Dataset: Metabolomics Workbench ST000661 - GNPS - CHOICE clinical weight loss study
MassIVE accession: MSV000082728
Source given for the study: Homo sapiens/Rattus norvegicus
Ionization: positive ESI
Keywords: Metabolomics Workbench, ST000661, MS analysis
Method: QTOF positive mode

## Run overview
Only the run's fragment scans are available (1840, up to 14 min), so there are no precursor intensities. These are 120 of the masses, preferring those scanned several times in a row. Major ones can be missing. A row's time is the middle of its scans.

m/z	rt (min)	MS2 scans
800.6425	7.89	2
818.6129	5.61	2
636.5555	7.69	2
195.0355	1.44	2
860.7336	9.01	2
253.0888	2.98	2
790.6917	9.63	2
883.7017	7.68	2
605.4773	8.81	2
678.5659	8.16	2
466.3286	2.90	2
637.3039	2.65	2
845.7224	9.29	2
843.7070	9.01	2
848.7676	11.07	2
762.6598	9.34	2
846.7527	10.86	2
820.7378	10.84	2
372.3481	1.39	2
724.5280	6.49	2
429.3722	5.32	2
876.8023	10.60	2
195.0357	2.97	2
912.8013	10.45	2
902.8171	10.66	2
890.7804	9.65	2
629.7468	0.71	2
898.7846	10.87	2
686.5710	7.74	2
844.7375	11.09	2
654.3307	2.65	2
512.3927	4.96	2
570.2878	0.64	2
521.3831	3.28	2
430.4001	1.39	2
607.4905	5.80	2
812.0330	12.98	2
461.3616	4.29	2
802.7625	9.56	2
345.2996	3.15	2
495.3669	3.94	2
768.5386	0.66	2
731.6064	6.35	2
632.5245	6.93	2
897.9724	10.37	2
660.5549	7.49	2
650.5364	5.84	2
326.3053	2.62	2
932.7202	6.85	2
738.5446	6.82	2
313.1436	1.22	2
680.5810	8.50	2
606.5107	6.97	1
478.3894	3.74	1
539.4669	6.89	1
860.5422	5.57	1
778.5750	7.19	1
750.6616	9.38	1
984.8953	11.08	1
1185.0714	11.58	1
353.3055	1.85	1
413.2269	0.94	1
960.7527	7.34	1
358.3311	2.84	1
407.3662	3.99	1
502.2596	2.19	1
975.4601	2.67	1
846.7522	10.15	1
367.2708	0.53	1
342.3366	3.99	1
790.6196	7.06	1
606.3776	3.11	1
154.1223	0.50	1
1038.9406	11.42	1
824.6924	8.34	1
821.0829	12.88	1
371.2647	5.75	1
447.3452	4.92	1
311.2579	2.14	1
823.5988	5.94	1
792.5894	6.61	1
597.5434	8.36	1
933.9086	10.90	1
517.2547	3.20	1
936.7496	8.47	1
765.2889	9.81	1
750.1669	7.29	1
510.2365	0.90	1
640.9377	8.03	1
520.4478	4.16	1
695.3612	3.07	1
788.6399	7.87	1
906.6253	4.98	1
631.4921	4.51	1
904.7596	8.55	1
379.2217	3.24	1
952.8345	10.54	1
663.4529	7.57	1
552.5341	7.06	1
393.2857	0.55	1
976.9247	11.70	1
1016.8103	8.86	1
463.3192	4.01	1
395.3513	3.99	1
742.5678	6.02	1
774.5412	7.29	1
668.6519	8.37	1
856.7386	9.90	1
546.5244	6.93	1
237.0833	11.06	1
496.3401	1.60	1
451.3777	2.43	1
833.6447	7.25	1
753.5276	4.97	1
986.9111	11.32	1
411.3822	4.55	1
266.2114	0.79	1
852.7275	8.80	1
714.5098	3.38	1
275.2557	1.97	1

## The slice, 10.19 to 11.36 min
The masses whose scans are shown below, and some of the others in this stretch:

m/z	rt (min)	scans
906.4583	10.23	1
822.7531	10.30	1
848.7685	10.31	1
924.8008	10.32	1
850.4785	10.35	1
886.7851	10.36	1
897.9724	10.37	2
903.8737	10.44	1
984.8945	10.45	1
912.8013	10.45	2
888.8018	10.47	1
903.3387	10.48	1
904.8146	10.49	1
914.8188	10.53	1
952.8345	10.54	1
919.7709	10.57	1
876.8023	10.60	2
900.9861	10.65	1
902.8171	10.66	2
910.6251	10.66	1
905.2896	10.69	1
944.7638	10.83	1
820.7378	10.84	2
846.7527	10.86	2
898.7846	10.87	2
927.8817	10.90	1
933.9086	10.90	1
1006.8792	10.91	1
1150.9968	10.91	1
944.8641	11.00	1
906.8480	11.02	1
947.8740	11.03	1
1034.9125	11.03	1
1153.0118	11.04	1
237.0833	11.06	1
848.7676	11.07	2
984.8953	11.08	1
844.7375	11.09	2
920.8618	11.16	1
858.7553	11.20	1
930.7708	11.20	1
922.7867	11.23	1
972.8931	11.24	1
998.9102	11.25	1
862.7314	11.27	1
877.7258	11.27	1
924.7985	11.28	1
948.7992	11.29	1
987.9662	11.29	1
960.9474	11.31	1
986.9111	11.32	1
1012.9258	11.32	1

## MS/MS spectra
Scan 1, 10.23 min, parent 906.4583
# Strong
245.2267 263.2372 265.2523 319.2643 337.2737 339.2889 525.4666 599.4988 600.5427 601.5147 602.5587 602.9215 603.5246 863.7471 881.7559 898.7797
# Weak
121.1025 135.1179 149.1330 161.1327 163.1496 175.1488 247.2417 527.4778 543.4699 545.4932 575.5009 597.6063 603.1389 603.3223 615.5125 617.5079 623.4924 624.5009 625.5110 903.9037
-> By mass alone: 161.1327 C12H17+, 149.1330 C11H17+, 135.1179 C10H15+.

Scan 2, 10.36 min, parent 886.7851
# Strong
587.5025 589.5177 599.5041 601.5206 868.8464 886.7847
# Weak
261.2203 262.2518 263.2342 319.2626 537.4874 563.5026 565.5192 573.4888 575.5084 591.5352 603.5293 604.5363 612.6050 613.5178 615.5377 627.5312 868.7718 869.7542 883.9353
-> The ion is C56H104NO6+. Estimated probability 1.00.
Annotated peaks:
- m/z 886.7847 C56H104NO6+ precursor
- m/z 613.5178 C40H69O4+
- m/z 601.5206 C39H69O4+
- m/z 599.5041 C39H67O4+
- m/z 591.5352 C38H71O4+
- m/z 589.5177 C38H69O4+
- m/z 587.5025 C38H67O4+
- m/z 565.5192 C36H69O4+
- m/z 537.4874 C34H65O4+
- m/z 262.2518 C18H32N+

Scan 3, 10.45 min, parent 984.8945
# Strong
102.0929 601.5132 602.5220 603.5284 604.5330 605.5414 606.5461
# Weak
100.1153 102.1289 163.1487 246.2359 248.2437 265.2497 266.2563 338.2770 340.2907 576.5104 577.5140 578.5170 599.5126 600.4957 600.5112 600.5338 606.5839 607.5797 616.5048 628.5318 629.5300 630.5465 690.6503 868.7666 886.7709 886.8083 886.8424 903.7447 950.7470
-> The ion is C63H118NO6+. Estimated probability 0.96.
Annotated peaks:
- m/z 606.5461 C38H72NO4+
- m/z 605.5414 C38H71NO4+•
- m/z 604.5330 C38H70NO4+

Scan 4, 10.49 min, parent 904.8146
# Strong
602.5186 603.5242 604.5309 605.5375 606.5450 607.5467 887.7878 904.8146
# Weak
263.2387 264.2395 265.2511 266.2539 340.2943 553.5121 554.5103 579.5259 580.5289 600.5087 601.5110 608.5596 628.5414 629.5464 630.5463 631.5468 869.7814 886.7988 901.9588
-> Precursor ion composition C60H106NO4+; no structure assigned.
Annotated peaks:
- m/z 904.8146 C60H106NO4+ precursor
- m/z 887.7878 C60H103O4+ (loss of NH3)
- m/z 631.5468 C44H71O2+
- m/z 630.5463 C40H72NO4+
- m/z 607.5467 C42H71O2+
- m/z 606.5450 C38H72NO4+
- m/z 605.5375 C38H71NO4+•
- m/z 604.5309 C38H70NO4+
- m/z 603.5242 C38H69NO4+•

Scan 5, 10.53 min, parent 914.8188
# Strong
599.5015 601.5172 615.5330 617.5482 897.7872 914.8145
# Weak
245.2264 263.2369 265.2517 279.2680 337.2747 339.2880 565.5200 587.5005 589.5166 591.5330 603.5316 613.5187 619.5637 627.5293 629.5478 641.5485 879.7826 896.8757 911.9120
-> Level 3: TG 55:4 | C58H104O6 | [M+NH4]+. Sum composition; the individual chains are not resolved.
Annotated peaks:
- m/z 914.8145 C58H108NO6+ precursor
- m/z 897.7872 C58H105O6+ (loss of NH3)
- m/z 617.5482 C40H73O4+
- m/z 615.5330 C40H71O4+
- m/z 601.5172 C39H69O4+
- m/z 599.5015 C39H67O4+

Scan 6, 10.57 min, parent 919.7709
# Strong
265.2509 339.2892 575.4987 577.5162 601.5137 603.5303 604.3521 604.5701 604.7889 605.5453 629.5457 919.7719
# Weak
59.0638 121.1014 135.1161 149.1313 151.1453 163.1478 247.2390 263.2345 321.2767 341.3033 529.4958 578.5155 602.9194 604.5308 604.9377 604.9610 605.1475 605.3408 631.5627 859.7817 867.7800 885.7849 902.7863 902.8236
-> Appears at about the same time as scan 5, and together they fit one molecule, C58H104O6, as [M+NH4]+ there and [M+Na]+ here. So this ion is probably C58H104NaO6+.
Annotated peaks:
- m/z 919.7719 C58H104NaO6+ precursor
- m/z 629.5457 C39H74NaO4+
- m/z 605.5453 C37H74NaO4+
- m/z 603.5303 C37H72NaO4+
- m/z 577.5162 C35H70NaO4+
- m/z 575.4987 C35H68NaO4+
- m/z 265.2509 C16H34NaO+
- m/z 135.1161 C10H15+

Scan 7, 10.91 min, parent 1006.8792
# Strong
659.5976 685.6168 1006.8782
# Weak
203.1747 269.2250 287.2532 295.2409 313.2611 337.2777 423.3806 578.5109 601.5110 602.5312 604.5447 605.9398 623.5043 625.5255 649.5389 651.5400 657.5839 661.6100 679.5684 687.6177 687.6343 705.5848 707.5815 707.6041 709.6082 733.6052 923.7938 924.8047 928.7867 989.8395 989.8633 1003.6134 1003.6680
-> The ion is C65H116NO6+. Estimated probability 0.99. Likely class: Glycerolipids.
Annotated peaks:
- m/z 1006.8782 C65H116NO6+ precursor
- m/z 924.8047 C59H106NO6+ (loss of C6H10)
- m/z 705.5848 C47H77O4+
- m/z 679.5684 C45H75O4+
- m/z 661.6100 C43H81O4+
- m/z 659.5976 C43H79O4+
- m/z 657.5839 C43H77O4+
- m/z 623.5043 C41H67O4+
- m/z 604.5447 C42H70NO+

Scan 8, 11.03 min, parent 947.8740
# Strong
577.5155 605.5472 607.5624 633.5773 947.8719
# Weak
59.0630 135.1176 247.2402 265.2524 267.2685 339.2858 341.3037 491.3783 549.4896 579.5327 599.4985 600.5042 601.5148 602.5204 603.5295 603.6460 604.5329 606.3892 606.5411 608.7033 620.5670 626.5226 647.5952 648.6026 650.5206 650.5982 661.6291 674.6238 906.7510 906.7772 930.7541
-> The ion is C59H115N2O6+. This ion alone may not settle the call. Estimated probability 0.96.
Annotated peaks:
- m/z 947.8719 C59H115N2O6+ precursor
- m/z 633.5773 C36H77N2O6+
- m/z 605.5472 C34H73N2O6+
- m/z 604.5329 C38H70NO4+
- m/z 603.6460 C42H83O+
- m/z 603.5295 C34H71N2O6+
- m/z 601.5148 C34H69N2O6+
- m/z 599.4985 C34H67N2O6+
- m/z 579.5327 C37H71O4+
- m/z 577.5155 C32H69N2O6+
- m/z 549.4896 C35H65O4+
- m/z 341.3037 C21H41O3+
- m/z 267.2685 C18H35O+
- m/z 265.2524 C18H33O+

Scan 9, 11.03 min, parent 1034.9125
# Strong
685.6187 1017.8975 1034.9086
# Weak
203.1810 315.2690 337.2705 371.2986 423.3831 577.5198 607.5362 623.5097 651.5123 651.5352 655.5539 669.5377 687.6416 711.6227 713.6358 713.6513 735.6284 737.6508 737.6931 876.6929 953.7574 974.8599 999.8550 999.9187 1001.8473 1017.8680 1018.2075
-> The ion is C67H120NO6+. Estimated probability 0.98.
Annotated peaks:
- m/z 1034.9086 C67H120NO6+ precursor
- m/z 735.6284 C49H83O4+
- m/z 687.6416 C49H83O+
- m/z 651.5352 C43H71O4+
- m/z 577.5198 C37H69O4+
- m/z 423.3831 C27H51O3+
- m/z 315.2690 C22H35O+

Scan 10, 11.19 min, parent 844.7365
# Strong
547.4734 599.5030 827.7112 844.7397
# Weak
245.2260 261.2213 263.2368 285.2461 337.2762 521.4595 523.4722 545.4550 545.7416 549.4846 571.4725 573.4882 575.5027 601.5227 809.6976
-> Lipid: TG 50:4 (C53H94O6, [M+NH4]+). Only the total of carbons and double bonds is known.
Annotated peaks:
- m/z 844.7397 C53H98NO6+ precursor
- m/z 827.7112 C53H95O6+ (loss of NH3)
- m/z 601.5227 C39H69O4+
- m/z 599.5030 C39H67O4+
- m/z 575.5027 C37H67O4+
- m/z 573.4882 C37H65O4+
- m/z 571.4725 C37H63O4+
- m/z 547.4734 C35H63O4+
- m/z 545.4550 C35H61O4+
- m/z 523.4722 C33H63O4+

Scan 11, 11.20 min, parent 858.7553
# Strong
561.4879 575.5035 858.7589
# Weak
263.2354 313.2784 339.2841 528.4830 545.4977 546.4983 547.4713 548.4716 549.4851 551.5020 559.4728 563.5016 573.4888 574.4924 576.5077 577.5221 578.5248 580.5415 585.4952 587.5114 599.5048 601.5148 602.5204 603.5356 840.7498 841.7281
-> [M+NH4]+ of TG 51:4, C54H96O6 (rule-based lipid annotation). Only the total of carbons and double bonds is known.
Annotated peaks:
- m/z 858.7589 C54H100NO6+ precursor
- m/z 841.7281 C54H97O6+ (loss of NH3)
- m/z 603.5356 C39H71O4+
- m/z 599.5048 C39H67O4+
- m/z 577.5221 C37H69O4+
- m/z 575.5035 C37H67O4+
- m/z 573.4888 C37H65O4+
- m/z 563.5016 C36H67O4+
- m/z 561.4879 C36H65O4+
- m/z 559.4728 C36H63O4+
- m/z 551.5020 C35H67O4+

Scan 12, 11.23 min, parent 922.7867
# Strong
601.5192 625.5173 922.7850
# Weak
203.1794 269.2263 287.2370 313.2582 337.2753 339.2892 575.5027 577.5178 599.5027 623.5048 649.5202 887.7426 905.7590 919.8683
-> [M+NH4]+ of TG 56:7, C59H100O6 (rule-based lipid annotation). Only the total of carbons and double bonds is known.
Annotated peaks:
- m/z 922.7850 C59H104NO6+ precursor
- m/z 905.7590 C59H101O6+ (loss of NH3)
- m/z 649.5202 C43H69O4+
- m/z 625.5173 C41H69O4+
- m/z 623.5048 C41H67O4+
- m/z 601.5192 C39H69O4+
- m/z 599.5027 C39H67O4+
- m/z 577.5178 C37H69O4+
- m/z 575.5027 C37H67O4+
- m/z 339.2892 C21H39O3+
- m/z 337.2753 C21H37O3+
- m/z 287.2370 C20H31O+
- m/z 269.2263 C20H29+

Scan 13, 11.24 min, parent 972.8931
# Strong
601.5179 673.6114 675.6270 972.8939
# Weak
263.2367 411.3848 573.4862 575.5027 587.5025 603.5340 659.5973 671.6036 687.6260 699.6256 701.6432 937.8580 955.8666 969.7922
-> [M+NH4]+ of TG 59:3, C62H114O6 (rule-based lipid annotation). Only the total of carbons and double bonds is known.
Annotated peaks:
- m/z 972.8939 C62H118NO6+ precursor
- m/z 955.8666 C62H115O6+ (loss of NH3)
- m/z 701.6432 C46H85O4+
- m/z 675.6270 C44H83O4+
- m/z 673.6114 C44H81O4+
- m/z 601.5179 C39H69O4+
- m/z 573.4862 C37H65O4+

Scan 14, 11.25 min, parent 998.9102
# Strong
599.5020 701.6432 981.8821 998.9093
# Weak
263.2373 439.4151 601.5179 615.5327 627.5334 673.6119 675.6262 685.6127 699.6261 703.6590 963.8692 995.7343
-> triacylglycerol; TG 61:4; C64H116O6; [M+NH4]+. Only the total of carbons and double bonds is known.
Annotated peaks:
- m/z 998.9093 C64H120NO6+ precursor
- m/z 981.8821 C64H117O6+ (loss of NH3)
- m/z 701.6432 C46H85O4+
- m/z 699.6261 C46H83O4+
- m/z 601.5179 C39H69O4+
- m/z 599.5020 C39H67O4+

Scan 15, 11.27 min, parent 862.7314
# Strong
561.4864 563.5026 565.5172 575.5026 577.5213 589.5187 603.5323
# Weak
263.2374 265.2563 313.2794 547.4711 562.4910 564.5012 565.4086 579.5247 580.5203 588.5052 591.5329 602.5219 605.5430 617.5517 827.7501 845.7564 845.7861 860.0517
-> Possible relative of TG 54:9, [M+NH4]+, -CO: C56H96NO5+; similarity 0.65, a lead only.

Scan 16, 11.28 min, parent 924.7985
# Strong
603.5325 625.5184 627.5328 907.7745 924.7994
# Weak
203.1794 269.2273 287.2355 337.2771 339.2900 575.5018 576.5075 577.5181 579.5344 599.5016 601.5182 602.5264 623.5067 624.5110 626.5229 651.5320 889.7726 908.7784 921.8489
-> triacylglycerol; TG 56:6; C59H102O6; [M+NH4]+. Sum composition; the individual chains are not resolved.
Annotated peaks:
- m/z 924.7994 C59H106NO6+ precursor
- m/z 907.7745 C59H103O6+ (loss of NH3)
- m/z 651.5320 C43H71O4+
- m/z 627.5328 C41H71O4+
- m/z 625.5184 C41H69O4+
- m/z 623.5067 C41H67O4+
- m/z 603.5325 C39H71O4+
- m/z 601.5182 C39H69O4+
- m/z 599.5016 C39H67O4+
- m/z 577.5181 C37H69O4+
- m/z 575.5018 C37H67O4+
- m/z 339.2900 C21H39O3+
- m/z 269.2273 C20H29+
- m/z 203.1794 C15H23+

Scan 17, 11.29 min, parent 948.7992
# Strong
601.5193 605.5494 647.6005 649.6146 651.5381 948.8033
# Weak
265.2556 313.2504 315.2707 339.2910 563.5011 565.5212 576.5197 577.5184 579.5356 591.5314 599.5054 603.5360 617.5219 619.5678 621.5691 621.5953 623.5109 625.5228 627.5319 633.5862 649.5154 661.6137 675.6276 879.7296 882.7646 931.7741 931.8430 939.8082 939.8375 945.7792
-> The ion is C61H106NO6+. Estimated probability 0.94.
Annotated peaks:
- m/z 948.8033 C61H106NO6+ precursor
- m/z 931.7741 C61H103O6+ (loss of NH3)
- m/z 675.6276 C44H83O4+
- m/z 661.6137 C43H81O4+
- m/z 651.5381 C43H71O4+
- m/z 649.6146 C42H81O4+
- m/z 633.5862 C44H75NO+•
- m/z 625.5228 C41H69O4+
- m/z 619.5678 C40H75O4+
- m/z 605.5494 C39H73O4+
- m/z 603.5360 C39H71O4+
- m/z 601.5193 C39H69O4+
- m/z 599.5054 C39H67O4+
- m/z 577.5184 C37H69O4+
- m/z 565.5212 C36H69O4+
- m/z 339.2910 C21H39O3+

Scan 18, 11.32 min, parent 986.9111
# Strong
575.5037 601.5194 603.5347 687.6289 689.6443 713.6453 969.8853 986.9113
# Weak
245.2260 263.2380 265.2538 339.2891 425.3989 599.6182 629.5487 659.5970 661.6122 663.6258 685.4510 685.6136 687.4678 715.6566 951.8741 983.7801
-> triacylglycerol; TG 60:3; C63H116O6; [M+NH4]+. Sum composition; the individual chains are not resolved.
Annotated peaks:
- m/z 986.9113 C63H120NO6+ precursor
- m/z 969.8853 C63H117O6+ (loss of NH3)
- m/z 713.6453 C47H85O4+
- m/z 689.6443 C45H85O4+
- m/z 687.6289 C45H83O4+
- m/z 685.6136 C45H81O4+
- m/z 603.5347 C39H71O4+
- m/z 601.5194 C39H69O4+
- m/z 575.5037 C37H67O4+

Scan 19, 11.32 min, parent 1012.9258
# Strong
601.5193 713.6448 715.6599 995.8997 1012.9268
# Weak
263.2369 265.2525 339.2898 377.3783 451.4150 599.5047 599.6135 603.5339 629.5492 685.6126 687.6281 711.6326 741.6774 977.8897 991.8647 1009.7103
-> Level 3: TG 62:4 | C65H118O6 | [M+NH4]+.
Annotated peaks:
- m/z 1012.9268 C65H122NO6+ precursor
- m/z 995.8997 C65H119O6+ (loss of NH3)
- m/z 715.6599 C47H87O4+
- m/z 713.6448 C47H85O4+
- m/z 601.5193 C39H69O4+

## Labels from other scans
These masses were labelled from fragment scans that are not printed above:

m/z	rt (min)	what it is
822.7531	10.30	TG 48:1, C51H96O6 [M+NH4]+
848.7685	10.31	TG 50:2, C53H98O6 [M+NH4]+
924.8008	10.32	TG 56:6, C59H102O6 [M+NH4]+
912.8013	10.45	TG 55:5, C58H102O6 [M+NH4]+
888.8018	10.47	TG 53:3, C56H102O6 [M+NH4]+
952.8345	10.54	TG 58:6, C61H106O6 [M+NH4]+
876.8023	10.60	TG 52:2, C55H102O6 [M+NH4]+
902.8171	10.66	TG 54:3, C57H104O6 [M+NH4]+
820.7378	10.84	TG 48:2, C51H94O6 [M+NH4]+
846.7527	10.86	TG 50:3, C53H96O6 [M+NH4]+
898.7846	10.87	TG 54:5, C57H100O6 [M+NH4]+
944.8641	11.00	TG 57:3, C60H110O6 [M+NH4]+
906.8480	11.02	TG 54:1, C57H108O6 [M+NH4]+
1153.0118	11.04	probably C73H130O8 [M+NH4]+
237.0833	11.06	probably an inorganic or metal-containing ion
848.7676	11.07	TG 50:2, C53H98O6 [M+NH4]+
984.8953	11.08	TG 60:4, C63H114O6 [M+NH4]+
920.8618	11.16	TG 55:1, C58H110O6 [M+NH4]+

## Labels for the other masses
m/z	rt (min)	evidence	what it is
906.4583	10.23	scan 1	not assigned
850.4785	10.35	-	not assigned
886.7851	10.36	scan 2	C56H104NO6+
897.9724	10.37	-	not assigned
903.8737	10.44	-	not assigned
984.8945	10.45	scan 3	C63H118NO6+
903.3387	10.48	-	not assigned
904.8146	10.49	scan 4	C60H106NO4+
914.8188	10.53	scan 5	TG 55:4, C58H104O6 [M+NH4]+
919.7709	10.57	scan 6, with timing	probably [M+Na]+ of the molecule that gives 914.8188 (TG 55:4)
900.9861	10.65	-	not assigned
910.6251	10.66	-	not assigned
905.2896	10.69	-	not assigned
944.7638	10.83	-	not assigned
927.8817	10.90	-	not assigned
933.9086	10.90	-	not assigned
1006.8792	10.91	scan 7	C65H116NO6+
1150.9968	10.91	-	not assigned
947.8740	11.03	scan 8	probably C59H115N2O6+
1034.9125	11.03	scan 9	C67H120NO6+
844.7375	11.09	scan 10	TG 50:4, C53H94O6 [M+NH4]+
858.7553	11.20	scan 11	TG 51:4, C54H96O6 [M+NH4]+
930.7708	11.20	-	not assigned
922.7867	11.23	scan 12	TG 56:7, C59H100O6 [M+NH4]+
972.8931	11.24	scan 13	TG 59:3, C62H114O6 [M+NH4]+
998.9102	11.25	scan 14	TG 61:4, C64H116O6 [M+NH4]+
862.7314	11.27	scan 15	not assigned
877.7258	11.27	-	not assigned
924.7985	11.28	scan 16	TG 56:6, C59H102O6 [M+NH4]+
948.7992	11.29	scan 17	C61H106NO6+
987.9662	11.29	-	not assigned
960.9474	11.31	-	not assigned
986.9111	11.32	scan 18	TG 60:3, C63H116O6 [M+NH4]+
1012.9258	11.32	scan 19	TG 62:4, C65H118O6 [M+NH4]+

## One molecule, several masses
- At 10.53 min, 2 masses probably come from one molecule, TG 55:4 (C58H104O6): 914.8188 [M+NH4]+ and 919.7709 [M+Na]+.